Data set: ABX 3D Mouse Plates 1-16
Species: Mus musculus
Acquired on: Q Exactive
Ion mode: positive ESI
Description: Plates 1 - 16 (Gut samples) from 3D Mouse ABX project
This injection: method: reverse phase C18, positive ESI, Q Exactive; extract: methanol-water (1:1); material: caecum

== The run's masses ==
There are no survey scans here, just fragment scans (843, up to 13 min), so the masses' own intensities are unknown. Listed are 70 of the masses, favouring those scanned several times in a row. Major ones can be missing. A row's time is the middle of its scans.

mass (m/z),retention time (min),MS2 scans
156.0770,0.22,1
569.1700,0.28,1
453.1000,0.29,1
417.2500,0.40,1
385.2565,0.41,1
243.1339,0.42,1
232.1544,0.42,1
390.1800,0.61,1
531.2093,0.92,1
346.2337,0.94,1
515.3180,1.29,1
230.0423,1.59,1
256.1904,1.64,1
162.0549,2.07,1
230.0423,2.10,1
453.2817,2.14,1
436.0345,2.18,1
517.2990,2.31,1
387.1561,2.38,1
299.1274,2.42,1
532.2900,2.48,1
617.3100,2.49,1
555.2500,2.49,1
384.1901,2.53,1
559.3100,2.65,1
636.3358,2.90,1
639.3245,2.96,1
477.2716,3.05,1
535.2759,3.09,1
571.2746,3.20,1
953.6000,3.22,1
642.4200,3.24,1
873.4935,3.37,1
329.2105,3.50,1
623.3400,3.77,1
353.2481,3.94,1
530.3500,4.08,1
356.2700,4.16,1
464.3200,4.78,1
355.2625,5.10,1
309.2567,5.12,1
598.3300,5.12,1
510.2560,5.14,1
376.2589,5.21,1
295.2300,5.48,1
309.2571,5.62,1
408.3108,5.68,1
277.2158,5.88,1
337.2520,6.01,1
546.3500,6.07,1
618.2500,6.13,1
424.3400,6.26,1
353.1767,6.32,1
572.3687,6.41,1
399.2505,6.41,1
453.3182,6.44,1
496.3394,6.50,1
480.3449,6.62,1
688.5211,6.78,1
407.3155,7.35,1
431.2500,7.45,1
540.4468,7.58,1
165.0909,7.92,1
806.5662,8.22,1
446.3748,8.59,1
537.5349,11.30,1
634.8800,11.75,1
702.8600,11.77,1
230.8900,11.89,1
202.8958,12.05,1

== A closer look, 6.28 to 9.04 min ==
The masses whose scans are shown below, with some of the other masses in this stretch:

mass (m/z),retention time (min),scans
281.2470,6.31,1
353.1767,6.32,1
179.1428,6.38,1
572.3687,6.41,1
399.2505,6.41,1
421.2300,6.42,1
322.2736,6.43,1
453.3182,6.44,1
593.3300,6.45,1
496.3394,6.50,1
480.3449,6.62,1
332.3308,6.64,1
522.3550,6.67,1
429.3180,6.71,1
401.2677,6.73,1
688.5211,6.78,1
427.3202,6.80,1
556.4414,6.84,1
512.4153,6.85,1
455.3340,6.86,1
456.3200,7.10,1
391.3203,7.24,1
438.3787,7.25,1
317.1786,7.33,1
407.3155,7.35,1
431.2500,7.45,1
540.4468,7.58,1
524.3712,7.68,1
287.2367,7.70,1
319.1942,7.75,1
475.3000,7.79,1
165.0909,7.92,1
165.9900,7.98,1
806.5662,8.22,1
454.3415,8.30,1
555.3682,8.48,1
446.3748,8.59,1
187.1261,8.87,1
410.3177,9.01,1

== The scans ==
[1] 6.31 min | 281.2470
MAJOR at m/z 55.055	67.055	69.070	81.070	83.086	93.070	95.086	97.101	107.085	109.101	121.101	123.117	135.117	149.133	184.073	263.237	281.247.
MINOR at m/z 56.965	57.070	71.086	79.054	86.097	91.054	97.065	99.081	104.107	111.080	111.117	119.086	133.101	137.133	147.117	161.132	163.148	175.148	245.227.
[M+H]+ of FA 18:2, C18H32O2; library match, given at the level the spectrum supports. (fatty acid).
Annotated peaks:
281.247 C18H33O2+ precursor
263.237 C18H31O+ (loss of H2O)
245.227 C18H29+ (loss of 2 H2O)
163.148 C12H19+ (loss of C6H14O2)
149.133 C11H17+ (loss of C7H16O2)
147.117 C11H15+
137.133 C10H17+ (loss of C8H16O2)
135.117 C10H15+ (loss of C8H18O2)
133.101 C10H13+
123.117 C9H15+ (loss of C9H18O2)
121.101 C9H13+ (loss of C9H20O2)
119.086 C9H11+
111.117 C8H15+ (loss of C10H18O2)
111.080 C7H11O+ (loss of C11H22O)
109.101 C8H13+ (loss of C10H20O2)
107.085 C8H11+ (loss of C10H22O2)
99.081 C6H11O+ (loss of C12H22O)
97.101 C7H13+ (loss of C11H20O2)
97.065 C6H9O+ (loss of C12H24O)
95.086 C7H11+ (loss of C11H22O2)
93.070 C7H9+ (loss of C11H24O2)
91.054 C7H7+
83.086 C6H11+ (loss of C12H22O2)
81.070 C6H9+
71.086 C5H11+
69.070 C5H9+
67.055 C5H7+
57.070 C4H9+

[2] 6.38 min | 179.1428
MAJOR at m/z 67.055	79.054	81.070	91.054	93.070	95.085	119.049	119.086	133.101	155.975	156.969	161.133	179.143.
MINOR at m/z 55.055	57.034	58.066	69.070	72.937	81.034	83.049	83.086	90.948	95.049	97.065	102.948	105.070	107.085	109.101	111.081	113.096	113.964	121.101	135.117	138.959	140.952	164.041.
Composition C12H19O+; not identified further.
Annotated peaks:
179.143 C12H19O+ precursor
161.133 C12H17+ (loss of H2O)
135.117 C10H15+ (loss of C2H4O)
133.101 C10H13+ (loss of C2H6O)
121.101 C9H13+ (loss of C3H6O)
119.086 C9H11+ (loss of C3H8O)
113.096 C7H13O+ (loss of C5H6)
111.081 C7H11O+ (loss of C5H8)
109.101 C8H13+ (loss of C4H6O)
107.085 C8H11+ (loss of C4H8O)
105.070 C8H9+ (loss of C4H10O)
97.065 C6H9O+ (loss of C6H10)
95.085 C7H11+ (loss of C5H8O)
95.049 C6H7O+ (loss of C6H12)
93.070 C7H9+ (loss of C5H10O)
91.054 C7H7+ (loss of C5H12O)
83.086 C6H11+ (loss of C6H8O)
83.049 C5H7O+ (loss of C7H12)
81.070 C6H9+ (loss of C6H10O)
81.034 C5H5O+ (loss of C7H14)
79.054 C6H7+ (loss of C6H12O)
69.070 C5H9+ (loss of C7H10O)
67.055 C5H7+ (loss of C7H12O)
57.034 C3H5O+ (loss of C9H14)
55.055 C4H7+ (loss of C8H12O)

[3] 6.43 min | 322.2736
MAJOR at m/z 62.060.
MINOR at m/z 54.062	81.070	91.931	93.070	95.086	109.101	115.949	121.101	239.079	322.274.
NAE 18:3, C20H35NO2, [M+H]+ (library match).
Annotated peaks:
322.274 C20H36NO2+ precursor
121.101 C9H13+
109.101 C8H13+
95.086 C7H11+
93.070 C7H9+
81.070 C6H9+
62.060 C2H8NO+

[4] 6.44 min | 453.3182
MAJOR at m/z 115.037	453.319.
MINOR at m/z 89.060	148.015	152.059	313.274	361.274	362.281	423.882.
Likely formula C24H46O6 ([M+Na]+, ion C24H46NaO6+).
Annotated peaks:
453.319 C24H46NaO6+ precursor
361.274 C23H37O3+
313.274 C19H37O3+ (loss of C5H9NaO3)
115.037 C3H8NaO3+

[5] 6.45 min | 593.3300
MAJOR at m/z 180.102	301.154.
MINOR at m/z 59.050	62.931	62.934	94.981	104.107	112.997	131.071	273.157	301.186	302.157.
Composition C33H45N4O6+; not identified further.
Annotated peaks:
301.186 C13H25N4O4+
301.154 C17H21N2O3+
180.102 C10H14NO2+
104.107 C5H14NO+
59.050 C3H7O+

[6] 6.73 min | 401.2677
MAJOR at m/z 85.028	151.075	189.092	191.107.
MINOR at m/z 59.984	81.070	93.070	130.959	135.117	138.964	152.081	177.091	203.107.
Likely formula C25H36O4 ([M+H]+, ion C25H37O4+). Class: Prenol lipids.
Annotated peaks:
203.107 C13H15O2+ (loss of C12H22O2)
191.107 C12H15O2+
189.092 C12H13O2+
177.091 C11H13O2+
151.075 C9H11O2+
135.117 C10H15+
93.070 C7H9+
85.028 C4H5O2+
81.070 C6H9+
Structure candidates for C25H36O4 [M+H]+, most likely first:
11'-carboxy-gamma-tocotrienol, CC(=CCCC1(C)CCc2cc(O)c(C)c(C)c2O1)CCC=C(C)CCC(=O)O, p=51%
CCCOC(=O)C(C)=CCCC(C)=CCCC1(C)CCc2cc(O)cc(C)c2O1, p=8%
none of these, p=41%

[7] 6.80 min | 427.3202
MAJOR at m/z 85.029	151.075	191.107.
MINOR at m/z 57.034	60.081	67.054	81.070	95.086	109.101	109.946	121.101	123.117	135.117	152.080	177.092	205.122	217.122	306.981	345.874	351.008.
Composition C28H43O3+; not identified further. Class: Prenol lipids.
Annotated peaks:
217.122 C14H17O2+
205.122 C13H17O2+
191.107 C12H15O2+
151.075 C9H11O2+
135.117 C10H15+
123.117 C9H15+
121.101 C9H13+
109.101 C8H13+
95.086 C7H11+
85.029 C4H5O2+
81.070 C6H9+
Structure candidates for C28H42O3 [M+H]+, most likely first:
13'-Hydroxy-gamma-tocotrienol, CC(=CCCC(C)=CCCC(C)=CCCC1(C)CCc2cc(O)c(C)c(C)c2O1)CO, p=23%
CC(C)=CCCC(C)=CCCC(C)=CCCC(C)(O)CCC1=CC(=O)C(C)=C(C)C1=O, p=5%
CC(C)=CCCC(C)=CCCC(C)=CCCC1(C)CCc2c(C)c(OO)cc(C)c2O1, p=4%
CC(C)=CCCC(C)=CCCC(C)=CCCC1(C)CCc2cc(OO)c(C)c(C)c2O1, p=4%
none of these, p=64%

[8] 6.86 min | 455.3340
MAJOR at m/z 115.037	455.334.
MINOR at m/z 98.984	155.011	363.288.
Likely formula C24H48O6 ([M+Na]+, ion C24H48NaO6+). Class: Fatty Acyls.
Annotated peaks:
455.334 C24H48NaO6+ precursor
115.037 C3H8NaO3+

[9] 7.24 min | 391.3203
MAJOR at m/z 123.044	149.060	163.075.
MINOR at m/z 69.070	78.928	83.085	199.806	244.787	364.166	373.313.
Composition C25H43O3+; not identified further.
Annotated peaks:
163.075 C10H11O2+
149.060 C9H9O2+
123.044 C7H7O2+
83.085 C6H11+
69.070 C5H9+
Structure candidates for C25H42O3 [M+H]+, most likely first:
1-(3,5-dihydroxyphenyl)nonadecan-2-one, CCCCCCCCCCCCCCCCCC(=O)Cc1cc(O)cc(O)c1, p=10%
OCCCCCCCCCCC=CCCCCCCCc1cc(O)cc(O)c1 (in silico), p=3%
none of these, p=87%

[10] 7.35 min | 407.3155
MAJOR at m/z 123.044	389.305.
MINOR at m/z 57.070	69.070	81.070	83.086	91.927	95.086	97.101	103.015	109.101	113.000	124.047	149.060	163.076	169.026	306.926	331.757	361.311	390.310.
Likely formula C25H42O4 ([M+H]+, ion C25H43O4+).
Annotated peaks:
389.305 C25H41O3+ (loss of H2O)
163.076 C10H11O2+
123.044 C7H7O2+
Structure candidates for C25H42O4 [M+H]+, most likely first:
O=C(O)CCCCCCCCCCCCCCCCCCc1cc(O)cc(O)c1 (in silico), p=11%
none of these, p=89%

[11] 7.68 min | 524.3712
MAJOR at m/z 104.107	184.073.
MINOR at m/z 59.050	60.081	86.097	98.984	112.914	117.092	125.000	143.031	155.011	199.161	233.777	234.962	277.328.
lysophosphatidylcholine; LPC 18:0; C26H54NO7P; [M+H]+.
Annotated peaks:
184.073 C5H15NO4P+
155.011 C3H8O5P+
125.000 C2H6O4P+
104.107 C5H14NO+
98.984 H4O4P+
86.097 C5H12N+

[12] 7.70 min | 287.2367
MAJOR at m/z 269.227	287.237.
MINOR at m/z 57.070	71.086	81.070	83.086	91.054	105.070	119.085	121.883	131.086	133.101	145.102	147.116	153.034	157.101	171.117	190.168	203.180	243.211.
Composition C20H31O+; not identified further. Class: Fatty Acyls.
Annotated peaks:
287.237 C20H31O+ precursor
269.227 C20H29+ (loss of H2O)
243.211 C18H27+ (loss of C2H4O)
203.180 C15H23+ (loss of C5H8O)
171.117 C13H15+ (loss of C7H16O)
157.101 C12H13+ (loss of C8H18O)
147.116 C11H15+ (loss of C9H16O)
145.102 C11H13+ (loss of C9H18O)
133.101 C10H13+ (loss of C10H18O)
131.086 C10H11+ (loss of C10H20O)
119.085 C9H11+ (loss of C11H20O)
105.070 C8H9+ (loss of C12H22O)
91.054 C7H7+ (loss of C13H24O)
83.086 C6H11+
81.070 C6H9+
71.086 C5H11+
57.070 C4H9+

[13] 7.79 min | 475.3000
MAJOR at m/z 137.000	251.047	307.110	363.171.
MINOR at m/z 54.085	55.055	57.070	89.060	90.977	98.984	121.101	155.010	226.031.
Likely formula C28H43O4P ([M+H]+, ion C28H44O4P+).
Annotated peaks:
363.171 C20H28O4P+ (loss of C8H16)
307.110 C16H20O4P+ (loss of C12H24)
251.047 C12H12O4P+
137.000 C3H6O4P+
121.101 C9H13+
98.984 H4O4P+
57.070 C4H9+
55.055 C4H7+
Structure candidates for C28H43O4P [M+H]+, most likely first:
bis(2,4-ditert-butylphenyl) hydrogen phosphate, CC(C)(C)c1ccc(OP(=O)(O)Oc2ccc(C(C)(C)C)cc2C(C)(C)C)c(C(C)(C)C)c1, p=38%
bis(4-tert-butylphenyl) 2-ethylhexyl phosphate, CCCCC(CC)COP(=O)(Oc1ccc(C(C)(C)C)cc1)Oc1ccc(C(C)(C)C)cc1, p=10%
CC(C)(C)CC(C)(C)c1ccc(OP(=O)(O)Oc2ccc(C(C)(C)CC(C)(C)C)cc2)cc1, p=5%
none of these, p=47%

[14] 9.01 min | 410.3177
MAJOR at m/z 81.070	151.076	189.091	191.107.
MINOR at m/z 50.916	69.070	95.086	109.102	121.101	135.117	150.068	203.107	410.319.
The ion is best explained as C28H42O2+.
Annotated peaks:
410.319 C28H42O2+ precursor
203.107 C13H15O2+
191.107 C12H15O2+
189.091 C12H13O2+
151.076 C9H11O2+
150.068 C9H10O2+•
135.117 C10H15+
121.101 C9H13+
109.102 C8H13+
95.086 C7H11+
81.070 C6H9+
69.070 C5H9+

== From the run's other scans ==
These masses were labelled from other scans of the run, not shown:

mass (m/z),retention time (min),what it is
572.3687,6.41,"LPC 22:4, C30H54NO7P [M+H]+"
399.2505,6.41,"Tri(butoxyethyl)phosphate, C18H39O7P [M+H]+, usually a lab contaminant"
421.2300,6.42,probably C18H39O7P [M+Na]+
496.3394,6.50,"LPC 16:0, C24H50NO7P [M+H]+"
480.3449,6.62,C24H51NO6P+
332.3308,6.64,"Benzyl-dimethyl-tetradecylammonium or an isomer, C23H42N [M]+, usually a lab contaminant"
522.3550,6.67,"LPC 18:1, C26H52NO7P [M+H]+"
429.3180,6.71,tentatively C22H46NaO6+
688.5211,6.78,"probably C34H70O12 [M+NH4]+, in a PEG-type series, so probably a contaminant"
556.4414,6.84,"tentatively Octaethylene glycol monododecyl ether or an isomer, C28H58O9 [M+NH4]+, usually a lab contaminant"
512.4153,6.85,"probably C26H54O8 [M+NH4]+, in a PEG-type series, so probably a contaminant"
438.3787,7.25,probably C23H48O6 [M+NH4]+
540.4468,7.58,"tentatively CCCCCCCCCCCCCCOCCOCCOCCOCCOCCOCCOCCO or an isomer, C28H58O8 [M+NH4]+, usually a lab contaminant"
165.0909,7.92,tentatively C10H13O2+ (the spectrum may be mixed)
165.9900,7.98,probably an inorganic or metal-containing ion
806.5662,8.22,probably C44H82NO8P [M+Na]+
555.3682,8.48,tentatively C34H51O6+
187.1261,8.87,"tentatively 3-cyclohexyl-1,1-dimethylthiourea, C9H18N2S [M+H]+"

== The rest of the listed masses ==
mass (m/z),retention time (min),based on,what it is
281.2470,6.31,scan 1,"putatively FA 18:2, C18H32O2 [M+H]+"
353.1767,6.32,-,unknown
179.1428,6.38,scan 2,C12H19O+
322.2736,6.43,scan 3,"putatively NAE 18:3, C20H35NO2 [M+H]+"
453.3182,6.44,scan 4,probably C24H46O6 [M+Na]+
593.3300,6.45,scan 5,C33H45N4O6+
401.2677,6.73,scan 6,probably C25H36O4 [M+H]+
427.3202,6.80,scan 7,C28H43O3+
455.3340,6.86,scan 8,probably C24H48O6 [M+Na]+
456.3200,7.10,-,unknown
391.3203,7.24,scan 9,C25H43O3+
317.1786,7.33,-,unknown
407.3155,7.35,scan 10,probably C25H42O4 [M+H]+
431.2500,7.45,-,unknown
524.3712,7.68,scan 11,"LPC 18:0, C26H54NO7P [M+H]+"
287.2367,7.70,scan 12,C20H31O+
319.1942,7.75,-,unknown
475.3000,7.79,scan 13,probably C28H43O4P [M+H]+
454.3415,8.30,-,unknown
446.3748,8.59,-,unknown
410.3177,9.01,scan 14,C28H42O2+